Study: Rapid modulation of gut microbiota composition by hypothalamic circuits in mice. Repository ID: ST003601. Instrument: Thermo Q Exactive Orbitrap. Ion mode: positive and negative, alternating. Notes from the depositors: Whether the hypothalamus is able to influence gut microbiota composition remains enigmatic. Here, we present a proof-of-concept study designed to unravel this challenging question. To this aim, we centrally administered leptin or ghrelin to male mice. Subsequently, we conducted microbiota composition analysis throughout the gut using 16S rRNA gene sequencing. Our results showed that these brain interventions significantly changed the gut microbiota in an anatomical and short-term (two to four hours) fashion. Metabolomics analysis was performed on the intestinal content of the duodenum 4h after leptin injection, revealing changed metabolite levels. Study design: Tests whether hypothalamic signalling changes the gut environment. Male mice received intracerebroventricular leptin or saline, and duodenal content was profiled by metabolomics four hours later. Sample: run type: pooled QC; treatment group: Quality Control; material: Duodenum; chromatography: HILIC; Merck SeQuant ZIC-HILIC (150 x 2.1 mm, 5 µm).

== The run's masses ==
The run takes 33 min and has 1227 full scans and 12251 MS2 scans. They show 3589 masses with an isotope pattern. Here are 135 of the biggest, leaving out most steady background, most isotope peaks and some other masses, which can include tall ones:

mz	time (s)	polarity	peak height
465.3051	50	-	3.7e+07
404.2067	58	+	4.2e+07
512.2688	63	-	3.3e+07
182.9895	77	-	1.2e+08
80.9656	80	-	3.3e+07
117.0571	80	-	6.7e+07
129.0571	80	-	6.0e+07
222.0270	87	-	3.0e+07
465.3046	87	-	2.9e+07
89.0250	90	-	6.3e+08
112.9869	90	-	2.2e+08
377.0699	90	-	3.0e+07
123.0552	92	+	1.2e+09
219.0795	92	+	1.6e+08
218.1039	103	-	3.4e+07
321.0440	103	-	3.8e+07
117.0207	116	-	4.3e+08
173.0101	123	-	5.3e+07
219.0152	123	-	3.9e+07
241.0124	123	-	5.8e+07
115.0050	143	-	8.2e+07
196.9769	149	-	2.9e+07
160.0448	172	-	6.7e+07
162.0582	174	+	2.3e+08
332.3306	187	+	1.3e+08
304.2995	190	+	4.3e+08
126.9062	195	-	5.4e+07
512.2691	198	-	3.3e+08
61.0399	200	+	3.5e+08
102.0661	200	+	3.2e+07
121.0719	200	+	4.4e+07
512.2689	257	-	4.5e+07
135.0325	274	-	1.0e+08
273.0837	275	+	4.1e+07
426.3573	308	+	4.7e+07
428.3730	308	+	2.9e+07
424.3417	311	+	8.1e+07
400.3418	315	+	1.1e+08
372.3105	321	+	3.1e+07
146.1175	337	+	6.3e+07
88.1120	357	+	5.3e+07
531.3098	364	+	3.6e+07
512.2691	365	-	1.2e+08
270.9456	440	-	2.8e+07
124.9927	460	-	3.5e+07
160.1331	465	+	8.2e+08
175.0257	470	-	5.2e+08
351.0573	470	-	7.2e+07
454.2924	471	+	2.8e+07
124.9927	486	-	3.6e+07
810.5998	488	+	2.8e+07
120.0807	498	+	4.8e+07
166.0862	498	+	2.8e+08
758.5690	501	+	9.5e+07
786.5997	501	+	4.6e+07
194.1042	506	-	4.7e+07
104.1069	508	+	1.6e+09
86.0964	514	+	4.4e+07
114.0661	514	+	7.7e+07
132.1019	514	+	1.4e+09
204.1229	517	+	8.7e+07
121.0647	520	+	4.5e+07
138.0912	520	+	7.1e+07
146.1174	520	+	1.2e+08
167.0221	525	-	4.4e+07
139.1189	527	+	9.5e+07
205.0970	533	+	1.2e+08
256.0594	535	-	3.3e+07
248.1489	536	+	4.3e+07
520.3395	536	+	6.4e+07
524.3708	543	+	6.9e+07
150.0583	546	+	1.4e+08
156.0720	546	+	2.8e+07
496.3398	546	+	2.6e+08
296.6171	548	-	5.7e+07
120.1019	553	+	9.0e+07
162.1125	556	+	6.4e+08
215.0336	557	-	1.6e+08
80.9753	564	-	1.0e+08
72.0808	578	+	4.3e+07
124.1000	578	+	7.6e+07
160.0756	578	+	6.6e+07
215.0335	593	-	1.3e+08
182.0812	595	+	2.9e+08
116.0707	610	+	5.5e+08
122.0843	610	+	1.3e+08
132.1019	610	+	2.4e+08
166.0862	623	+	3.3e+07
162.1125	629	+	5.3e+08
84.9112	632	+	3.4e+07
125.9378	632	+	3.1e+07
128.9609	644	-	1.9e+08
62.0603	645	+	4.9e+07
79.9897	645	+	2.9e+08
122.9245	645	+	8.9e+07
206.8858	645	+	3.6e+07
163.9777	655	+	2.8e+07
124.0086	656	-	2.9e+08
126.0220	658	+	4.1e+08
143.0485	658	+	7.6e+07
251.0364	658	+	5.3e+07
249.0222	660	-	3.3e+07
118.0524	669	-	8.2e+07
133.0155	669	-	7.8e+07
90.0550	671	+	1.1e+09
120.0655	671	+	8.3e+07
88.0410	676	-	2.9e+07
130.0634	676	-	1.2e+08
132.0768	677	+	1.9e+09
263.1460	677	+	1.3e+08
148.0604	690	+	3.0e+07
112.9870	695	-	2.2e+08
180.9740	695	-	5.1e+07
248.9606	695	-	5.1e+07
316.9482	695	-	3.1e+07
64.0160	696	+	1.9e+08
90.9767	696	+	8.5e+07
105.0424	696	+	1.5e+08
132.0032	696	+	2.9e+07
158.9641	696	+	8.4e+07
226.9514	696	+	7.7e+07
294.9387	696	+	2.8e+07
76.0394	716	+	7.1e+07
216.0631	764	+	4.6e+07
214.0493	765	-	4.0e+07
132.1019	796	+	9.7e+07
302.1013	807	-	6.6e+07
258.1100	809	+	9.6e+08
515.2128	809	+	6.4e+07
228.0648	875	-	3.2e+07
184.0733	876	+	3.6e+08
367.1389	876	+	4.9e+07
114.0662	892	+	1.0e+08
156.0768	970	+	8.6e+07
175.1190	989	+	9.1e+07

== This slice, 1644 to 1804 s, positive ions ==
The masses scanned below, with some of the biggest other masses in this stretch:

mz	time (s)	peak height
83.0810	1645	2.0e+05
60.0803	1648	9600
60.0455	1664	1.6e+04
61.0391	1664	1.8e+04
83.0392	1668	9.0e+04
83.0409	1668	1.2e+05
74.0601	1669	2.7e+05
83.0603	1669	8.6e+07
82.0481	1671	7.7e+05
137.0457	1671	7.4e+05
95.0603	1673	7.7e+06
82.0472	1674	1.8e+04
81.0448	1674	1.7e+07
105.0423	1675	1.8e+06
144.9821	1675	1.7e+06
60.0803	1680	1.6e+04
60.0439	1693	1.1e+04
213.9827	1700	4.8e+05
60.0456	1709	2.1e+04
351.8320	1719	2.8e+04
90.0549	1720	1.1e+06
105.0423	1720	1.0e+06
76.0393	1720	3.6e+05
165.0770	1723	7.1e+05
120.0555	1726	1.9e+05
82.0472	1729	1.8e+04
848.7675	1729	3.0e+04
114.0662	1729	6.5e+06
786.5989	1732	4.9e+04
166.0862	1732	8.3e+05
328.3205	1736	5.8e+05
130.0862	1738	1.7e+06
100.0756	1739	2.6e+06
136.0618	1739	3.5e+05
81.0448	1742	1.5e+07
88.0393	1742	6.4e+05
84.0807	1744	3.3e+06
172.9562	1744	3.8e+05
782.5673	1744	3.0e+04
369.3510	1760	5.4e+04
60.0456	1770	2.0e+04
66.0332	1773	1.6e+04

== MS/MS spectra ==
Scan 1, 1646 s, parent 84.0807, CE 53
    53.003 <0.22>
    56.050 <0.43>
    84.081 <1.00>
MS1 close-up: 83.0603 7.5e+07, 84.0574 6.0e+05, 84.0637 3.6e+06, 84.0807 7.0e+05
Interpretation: The ion is C5H10N+. Possibly formed in the source. Confidence 1.00.
Peak assignments:
  56.050 C3H6N+
  84.081 C5H10N+ (precursor)

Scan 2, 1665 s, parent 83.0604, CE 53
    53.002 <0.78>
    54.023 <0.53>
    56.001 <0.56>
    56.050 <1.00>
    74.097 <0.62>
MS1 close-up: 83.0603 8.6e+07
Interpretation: C4H7N2+; most likely C4H6N2 as [M+H]+. No structure assigned. Some main peaks are unassigned, so the spectrum may be mixed.

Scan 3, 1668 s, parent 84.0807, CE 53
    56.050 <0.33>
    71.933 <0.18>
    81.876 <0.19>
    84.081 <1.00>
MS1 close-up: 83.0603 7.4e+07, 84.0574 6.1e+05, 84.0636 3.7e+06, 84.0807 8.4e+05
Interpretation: The ion is C5H10N+. Possibly formed in the source. The spectrum may be mixed.

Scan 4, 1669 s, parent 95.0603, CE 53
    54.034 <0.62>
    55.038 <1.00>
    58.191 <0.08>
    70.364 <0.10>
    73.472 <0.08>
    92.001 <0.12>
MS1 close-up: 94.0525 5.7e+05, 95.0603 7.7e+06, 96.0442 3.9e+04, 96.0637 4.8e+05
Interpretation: The ion is C5H7N2+. Some main peaks are unassigned, so the spectrum may be mixed.

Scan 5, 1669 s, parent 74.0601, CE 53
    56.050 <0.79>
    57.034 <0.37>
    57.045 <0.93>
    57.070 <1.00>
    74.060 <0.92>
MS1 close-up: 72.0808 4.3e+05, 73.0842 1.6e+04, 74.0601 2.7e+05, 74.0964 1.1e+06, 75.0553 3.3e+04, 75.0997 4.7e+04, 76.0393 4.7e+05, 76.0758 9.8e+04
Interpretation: The ion is C3H8NO+. This scan alone may not settle the call. The spectrum may be mixed.

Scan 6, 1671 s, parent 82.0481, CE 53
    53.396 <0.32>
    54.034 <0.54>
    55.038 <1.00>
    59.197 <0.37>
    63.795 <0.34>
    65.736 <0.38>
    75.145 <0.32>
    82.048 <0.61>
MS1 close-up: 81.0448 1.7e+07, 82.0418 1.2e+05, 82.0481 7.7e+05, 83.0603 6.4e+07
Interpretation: The ion is C4H5N2+. What was isolated is the M+1 isotope of that ion.

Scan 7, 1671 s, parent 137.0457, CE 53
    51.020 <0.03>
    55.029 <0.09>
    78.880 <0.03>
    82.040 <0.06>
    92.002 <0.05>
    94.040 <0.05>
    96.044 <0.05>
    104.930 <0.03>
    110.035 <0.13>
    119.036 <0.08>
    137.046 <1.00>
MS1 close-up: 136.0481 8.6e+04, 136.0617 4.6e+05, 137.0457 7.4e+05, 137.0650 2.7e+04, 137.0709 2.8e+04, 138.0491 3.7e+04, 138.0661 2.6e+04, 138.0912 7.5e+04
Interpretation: [M+H]+ of C5H4N4O, probably Hypoxanthine, Oc1ncnc2nc[nH]c12. Confidence 0.78. Class: Imidazopyrimidines.
Peak assignments:
  55.029 C2H3N2+
  82.040 C3H4N3+
  94.040 C4H4N3+
  110.035 C4H4N3O+
  119.036 C5H3N4+
  137.046 C5H5N4O+ (precursor)
Candidates for C5H4N4O [M+H]+, with the chance of each:
  Hypoxanthine, Oc1ncnc2nc[nH]c12, p=0.78
  Allopurinol, Oc1ncnc2n[nH]cc12, p=0.05
  none of these, p=0.17

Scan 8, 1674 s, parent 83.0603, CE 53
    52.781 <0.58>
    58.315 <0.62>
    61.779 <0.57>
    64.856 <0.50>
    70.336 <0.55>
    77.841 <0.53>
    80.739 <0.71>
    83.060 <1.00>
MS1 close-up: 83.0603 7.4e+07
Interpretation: The ion is C4H7N2+. This scan alone may not settle the call. Some main peaks are unassigned, so the spectrum may be mixed.

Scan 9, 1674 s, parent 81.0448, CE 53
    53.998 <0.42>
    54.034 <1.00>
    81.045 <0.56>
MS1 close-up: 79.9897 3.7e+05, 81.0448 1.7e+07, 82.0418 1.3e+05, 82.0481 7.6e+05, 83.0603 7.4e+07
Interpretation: C4H5N2+; most likely C4H4N2 as [M+H]+. No structure assigned. Confidence 0.77.
Peak assignments:
  54.034 C3H4N+
  81.045 C4H5N2+ (precursor)

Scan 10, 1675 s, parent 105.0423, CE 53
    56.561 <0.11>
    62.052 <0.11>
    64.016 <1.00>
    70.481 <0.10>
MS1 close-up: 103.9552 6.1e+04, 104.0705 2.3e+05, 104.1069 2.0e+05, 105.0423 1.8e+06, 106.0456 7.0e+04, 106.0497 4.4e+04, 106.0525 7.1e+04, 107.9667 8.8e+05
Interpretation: The ion is C4H6N2Na+. This ion alone may not settle the call. Confidence 0.97.
Peak assignments:
  64.016 C2H3NNa+

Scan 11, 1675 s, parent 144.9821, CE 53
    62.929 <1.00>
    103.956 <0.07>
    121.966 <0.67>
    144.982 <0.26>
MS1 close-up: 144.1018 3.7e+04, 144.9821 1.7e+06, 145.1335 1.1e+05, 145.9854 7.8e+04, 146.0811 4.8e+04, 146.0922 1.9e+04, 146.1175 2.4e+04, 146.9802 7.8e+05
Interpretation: Likely inorganic or metal-containing ion. Confidence 0.80.

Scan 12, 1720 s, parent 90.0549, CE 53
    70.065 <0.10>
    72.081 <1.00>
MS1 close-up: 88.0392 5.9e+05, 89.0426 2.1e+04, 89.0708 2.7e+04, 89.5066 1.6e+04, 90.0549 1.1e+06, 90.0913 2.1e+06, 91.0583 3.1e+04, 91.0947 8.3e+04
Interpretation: The ion is C3H8NO2+. Some main peaks are unassigned, so the spectrum may be mixed. The spectrum may be mixed.

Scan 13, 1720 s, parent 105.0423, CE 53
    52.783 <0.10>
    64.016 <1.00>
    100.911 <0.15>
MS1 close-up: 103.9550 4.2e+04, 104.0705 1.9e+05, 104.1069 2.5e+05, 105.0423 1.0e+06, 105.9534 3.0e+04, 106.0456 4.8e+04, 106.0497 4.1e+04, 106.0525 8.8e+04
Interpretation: The ion is C4H6N2Na+. This ion alone may not settle the call. Confidence 0.98.
Peak assignments:
  64.016 C2H3NNa+

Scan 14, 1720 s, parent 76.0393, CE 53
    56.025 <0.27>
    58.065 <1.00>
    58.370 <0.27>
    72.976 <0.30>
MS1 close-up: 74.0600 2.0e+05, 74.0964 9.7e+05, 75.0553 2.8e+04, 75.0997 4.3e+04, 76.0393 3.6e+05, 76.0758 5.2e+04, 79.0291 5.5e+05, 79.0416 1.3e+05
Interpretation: Tentative composition C2H6NO2+. Some main peaks are unassigned, so the spectrum may be mixed.

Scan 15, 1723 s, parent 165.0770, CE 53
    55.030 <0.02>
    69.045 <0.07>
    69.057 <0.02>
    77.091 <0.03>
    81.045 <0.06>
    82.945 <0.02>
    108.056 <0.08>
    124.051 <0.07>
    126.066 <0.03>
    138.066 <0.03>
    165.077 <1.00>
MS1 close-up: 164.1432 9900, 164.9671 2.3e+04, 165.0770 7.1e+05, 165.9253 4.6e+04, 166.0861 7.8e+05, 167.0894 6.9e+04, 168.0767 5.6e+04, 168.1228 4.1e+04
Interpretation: The ion is C7H9N4O+. Confidence 1.00. Class: Imidazopyrimidines.
Peak assignments:
  55.030 C2H3N2+
  69.045 C3H5N2+
  81.045 C4H5N2+
  108.056 C5H6N3+
  124.051 C5H6N3O+
  126.066 C5H8N3O+
  138.066 C6H8N3O+
  165.077 C7H9N4O+ (precursor)

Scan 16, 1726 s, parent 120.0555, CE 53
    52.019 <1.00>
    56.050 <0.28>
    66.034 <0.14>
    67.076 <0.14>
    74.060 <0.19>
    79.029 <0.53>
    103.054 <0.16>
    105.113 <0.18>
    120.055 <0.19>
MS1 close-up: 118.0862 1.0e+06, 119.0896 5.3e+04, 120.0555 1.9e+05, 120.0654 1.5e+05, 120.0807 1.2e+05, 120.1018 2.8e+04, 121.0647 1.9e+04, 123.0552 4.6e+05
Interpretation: The ion is C6H6N3+. Confidence 0.99.
Peak assignments:
  52.019 C3H2N+
  66.034 C4H4N+
  79.029 C4H3N2+
  120.055 C6H6N3+ (precursor)

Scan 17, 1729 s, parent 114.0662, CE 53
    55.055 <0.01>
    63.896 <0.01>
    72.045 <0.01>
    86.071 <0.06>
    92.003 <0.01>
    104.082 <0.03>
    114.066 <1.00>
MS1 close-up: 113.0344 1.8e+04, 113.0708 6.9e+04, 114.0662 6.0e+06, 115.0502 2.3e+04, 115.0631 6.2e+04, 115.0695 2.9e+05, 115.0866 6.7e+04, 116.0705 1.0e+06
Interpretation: The ion is C4H8N3O+. Confidence 1.00.
Peak assignments:
  72.045 C3H6NO+
  86.071 C3H8N3+
  114.066 C4H8N3O+ (precursor)
Candidates, with the chance of each:
  Creatinine, Cn1cc(O)nc1N as [M+H]+, p=0.14
  Creatine, CN(CC(=O)O)C(=N)N as [M+H-H2O]+, p=0.12
  none of these, p=0.74

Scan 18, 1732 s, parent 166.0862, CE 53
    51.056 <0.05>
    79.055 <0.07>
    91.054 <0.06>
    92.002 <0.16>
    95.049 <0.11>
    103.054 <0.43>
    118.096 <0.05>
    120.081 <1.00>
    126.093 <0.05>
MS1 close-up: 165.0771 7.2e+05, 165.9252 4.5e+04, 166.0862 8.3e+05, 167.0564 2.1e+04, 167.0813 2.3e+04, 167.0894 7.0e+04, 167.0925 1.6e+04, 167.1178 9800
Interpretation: Level 2: Phenylalanine | C9H11NO2 | [M+H]+ | NC(Cc1ccccc1)C(=O)O.
Peak assignments:
  79.055 C6H7+ from *c1ccccc1
  91.054 C7H7+ benzyl/tropylium
  95.049 C6H7O+
  103.054 C8H7+
  120.081 C8H10N+ phenylalanine immonium

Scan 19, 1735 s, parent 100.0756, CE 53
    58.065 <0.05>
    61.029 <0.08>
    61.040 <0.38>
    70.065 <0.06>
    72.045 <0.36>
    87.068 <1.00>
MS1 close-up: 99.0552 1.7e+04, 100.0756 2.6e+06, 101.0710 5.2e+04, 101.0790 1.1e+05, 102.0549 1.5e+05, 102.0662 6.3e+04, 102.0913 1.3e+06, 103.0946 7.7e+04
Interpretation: The ion is C5H10NO+. Confidence 0.90.
Peak assignments:
  58.065 C3H8N+
  70.065 C4H8N+
  72.045 C3H6NO+

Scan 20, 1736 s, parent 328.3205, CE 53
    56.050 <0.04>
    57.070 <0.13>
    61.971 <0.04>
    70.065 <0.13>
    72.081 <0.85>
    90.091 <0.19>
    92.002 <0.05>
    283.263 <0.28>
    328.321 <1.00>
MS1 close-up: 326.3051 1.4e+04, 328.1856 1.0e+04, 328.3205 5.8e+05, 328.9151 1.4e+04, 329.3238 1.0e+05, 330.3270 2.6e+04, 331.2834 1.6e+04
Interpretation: C20H42NO2+; most likely C20H41NO2 as [M+H]+. No structure assigned. Confidence 0.98. Class: Fatty Acyls.
Peak assignments:
  56.050 C3H6N+
  57.070 C4H9+
  70.065 C4H8N+
  72.081 C4H10N+
  90.091 C4H12NO+
  283.263 C18H35O2+
  328.321 C20H42NO2+ (precursor)
Candidates for C20H41NO2 [M+H]+, with the chance of each:
  2-(dimethylamino)ethyl hexadecanoate, CCCCCCCCCCCCCCCC(=O)OCCN(C)C, p=0.16
  1-(dimethylamino)ethyl hexadecanoate, CCCCCCCCCCCCCCCC(=O)OC(C)N(C)C, p=0.09
  none of these, p=0.75

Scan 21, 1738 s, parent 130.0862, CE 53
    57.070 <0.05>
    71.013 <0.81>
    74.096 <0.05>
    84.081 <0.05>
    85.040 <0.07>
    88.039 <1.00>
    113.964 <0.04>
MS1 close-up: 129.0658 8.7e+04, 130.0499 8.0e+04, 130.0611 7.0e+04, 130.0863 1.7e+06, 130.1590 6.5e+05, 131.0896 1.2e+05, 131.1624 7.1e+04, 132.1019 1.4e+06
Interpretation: C6H12NO2+; most likely C6H11NO2 as [M+H]+. No structure assigned. Confidence 0.95.
Peak assignments:
  57.070 C4H9+
  71.013 C3H3O2+
  74.096 C4H12N+
  84.081 C5H10N+
  88.039 C3H6NO2+
Candidates for C6H11NO2 [M+H]+, with the chance of each:
  CC(C)NC(=O)C=CO (in silico), p=0.09
  3-propoxyprop-2-enamide, CCCOC=CC(N)=O, p=0.03
  3-hydroxy-N-propylprop-2-enamide, CCCNC(=O)C=CO, p=0.03
  none of these, p=0.85

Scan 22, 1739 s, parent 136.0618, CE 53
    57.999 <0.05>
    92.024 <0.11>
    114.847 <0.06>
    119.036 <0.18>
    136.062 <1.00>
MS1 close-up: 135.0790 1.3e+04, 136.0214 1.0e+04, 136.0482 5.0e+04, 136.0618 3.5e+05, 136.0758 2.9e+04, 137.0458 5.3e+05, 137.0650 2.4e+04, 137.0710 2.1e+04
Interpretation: The ion is C5H6N5+. Confidence 1.00. Class: Imidazopyrimidines.
Peak assignments:
  92.024 C4H2N3+
  119.036 C5H3N4+
  136.062 C5H6N5+ (precursor)

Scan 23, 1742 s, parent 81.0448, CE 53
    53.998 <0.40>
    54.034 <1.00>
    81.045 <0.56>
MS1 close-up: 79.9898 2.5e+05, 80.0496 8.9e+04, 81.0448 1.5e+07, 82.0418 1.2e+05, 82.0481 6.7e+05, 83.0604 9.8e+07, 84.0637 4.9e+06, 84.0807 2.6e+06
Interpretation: The ion is C4H5N2+. Possibly formed in the source. Confidence 0.99.
Peak assignments:
  54.034 C3H4N+
  81.045 C4H5N2+ (precursor)

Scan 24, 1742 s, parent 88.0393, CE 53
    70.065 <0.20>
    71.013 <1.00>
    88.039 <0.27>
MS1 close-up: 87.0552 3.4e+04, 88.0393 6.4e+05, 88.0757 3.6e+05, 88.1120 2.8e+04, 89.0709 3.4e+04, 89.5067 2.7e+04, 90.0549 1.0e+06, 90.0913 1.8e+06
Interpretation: The ion is C3H6NO2+. Confidence 1.00.
Peak assignments:
  71.013 C3H3O2+
  88.039 C3H6NO2+ (precursor)

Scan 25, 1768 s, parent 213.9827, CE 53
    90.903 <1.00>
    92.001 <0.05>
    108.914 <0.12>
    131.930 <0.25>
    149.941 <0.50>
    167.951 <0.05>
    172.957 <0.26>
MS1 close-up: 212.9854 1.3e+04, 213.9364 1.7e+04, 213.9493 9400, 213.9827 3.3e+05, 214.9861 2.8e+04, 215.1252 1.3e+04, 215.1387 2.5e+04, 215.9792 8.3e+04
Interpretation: Likely inorganic or metal-containing ion. Confidence 0.80.

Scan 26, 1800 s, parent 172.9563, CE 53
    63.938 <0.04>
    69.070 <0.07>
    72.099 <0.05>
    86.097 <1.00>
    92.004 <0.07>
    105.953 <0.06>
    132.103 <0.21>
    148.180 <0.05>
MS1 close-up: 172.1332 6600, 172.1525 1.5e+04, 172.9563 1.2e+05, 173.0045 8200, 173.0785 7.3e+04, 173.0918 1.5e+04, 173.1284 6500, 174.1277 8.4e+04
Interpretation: No formula scored well. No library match.

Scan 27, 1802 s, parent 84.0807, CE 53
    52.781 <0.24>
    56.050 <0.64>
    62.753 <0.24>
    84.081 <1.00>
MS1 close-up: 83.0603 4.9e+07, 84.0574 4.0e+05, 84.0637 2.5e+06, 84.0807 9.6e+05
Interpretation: Tentative composition C5H10N+. This scan alone may not settle the call. Confidence 0.90. The spectrum may be mixed.
Peak assignments:
  56.050 C3H6N+
  84.081 C5H10N+ (precursor)
Candidates for C5H9N [M+H]+, with the chance of each:
  Pentanenitrile, CCCCC#N, p=0.16
  2-Methylbutyronitrile, CCC(C)C#N, p=0.05
  N-ethylcyclopropen-1-amine, CCNC1=CC1, p=0.03
  none of these, p=0.76

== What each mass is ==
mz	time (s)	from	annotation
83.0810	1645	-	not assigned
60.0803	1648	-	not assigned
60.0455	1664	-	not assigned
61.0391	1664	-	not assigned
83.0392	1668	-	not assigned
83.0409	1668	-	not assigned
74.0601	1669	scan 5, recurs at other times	probably C3H8NO+ (the spectrum may be mixed) (perhaps background, or a peak's tail)
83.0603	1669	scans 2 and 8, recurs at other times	probably C4H6N2 [M+H]+ (the spectrum may be mixed) (perhaps background, or a peak's tail)
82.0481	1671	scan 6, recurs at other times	perhaps an isotope peak of C4H5N2+ (perhaps background, or a peak's tail)
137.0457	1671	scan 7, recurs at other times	likely Hypoxanthine, C5H4N4O [M+H]+ (perhaps background, or a peak's tail)
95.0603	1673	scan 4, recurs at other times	probably C5H7N2+ (the spectrum may be mixed) (perhaps background, or a peak's tail)
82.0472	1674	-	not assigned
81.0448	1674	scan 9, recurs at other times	probably C4H4N2 [M+H]+ (perhaps background, or a peak's tail)
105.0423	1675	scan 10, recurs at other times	probably C4H6N2Na+ (perhaps background, or a peak's tail)
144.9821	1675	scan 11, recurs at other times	probably an inorganic or metal-containing ion (perhaps background, or a peak's tail)
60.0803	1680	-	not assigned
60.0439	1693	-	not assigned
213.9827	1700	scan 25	probably an inorganic or metal-containing ion
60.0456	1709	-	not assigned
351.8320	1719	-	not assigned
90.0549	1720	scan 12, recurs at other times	probably C3H8NO2+ (the spectrum may be mixed) (perhaps background, or a peak's tail)
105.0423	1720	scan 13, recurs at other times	probably C4H6N2Na+ (perhaps background, or a peak's tail)
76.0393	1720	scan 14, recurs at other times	tentatively C2H6NO2+ (the spectrum may be mixed) (perhaps background, or a peak's tail)
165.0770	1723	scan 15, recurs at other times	C7H9N4O+ (perhaps background, or a peak's tail)
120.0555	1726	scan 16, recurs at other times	C6H6N3+ (perhaps background, or a peak's tail)
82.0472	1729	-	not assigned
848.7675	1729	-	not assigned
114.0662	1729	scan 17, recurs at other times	C4H8N3O+ (perhaps background, or a peak's tail)
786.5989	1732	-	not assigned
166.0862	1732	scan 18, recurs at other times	putatively Phenylalanine, C9H11NO2 [M+H]+ (perhaps background, or a peak's tail)
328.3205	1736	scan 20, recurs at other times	probably C20H41NO2 [M+H]+ (perhaps background, or a peak's tail)
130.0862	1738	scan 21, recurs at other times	probably C6H11NO2 [M+H]+ (perhaps background, or a peak's tail)
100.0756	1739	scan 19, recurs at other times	C5H10NO+ (perhaps background, or a peak's tail)
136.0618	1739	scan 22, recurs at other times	C5H6N5+ (perhaps background, or a peak's tail)
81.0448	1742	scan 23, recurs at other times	C4H5N2+ (perhaps background, or a peak's tail)
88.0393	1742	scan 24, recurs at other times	C3H6NO2+ (perhaps background, or a peak's tail)
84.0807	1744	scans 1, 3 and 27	C5H10N+
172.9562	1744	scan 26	not assigned
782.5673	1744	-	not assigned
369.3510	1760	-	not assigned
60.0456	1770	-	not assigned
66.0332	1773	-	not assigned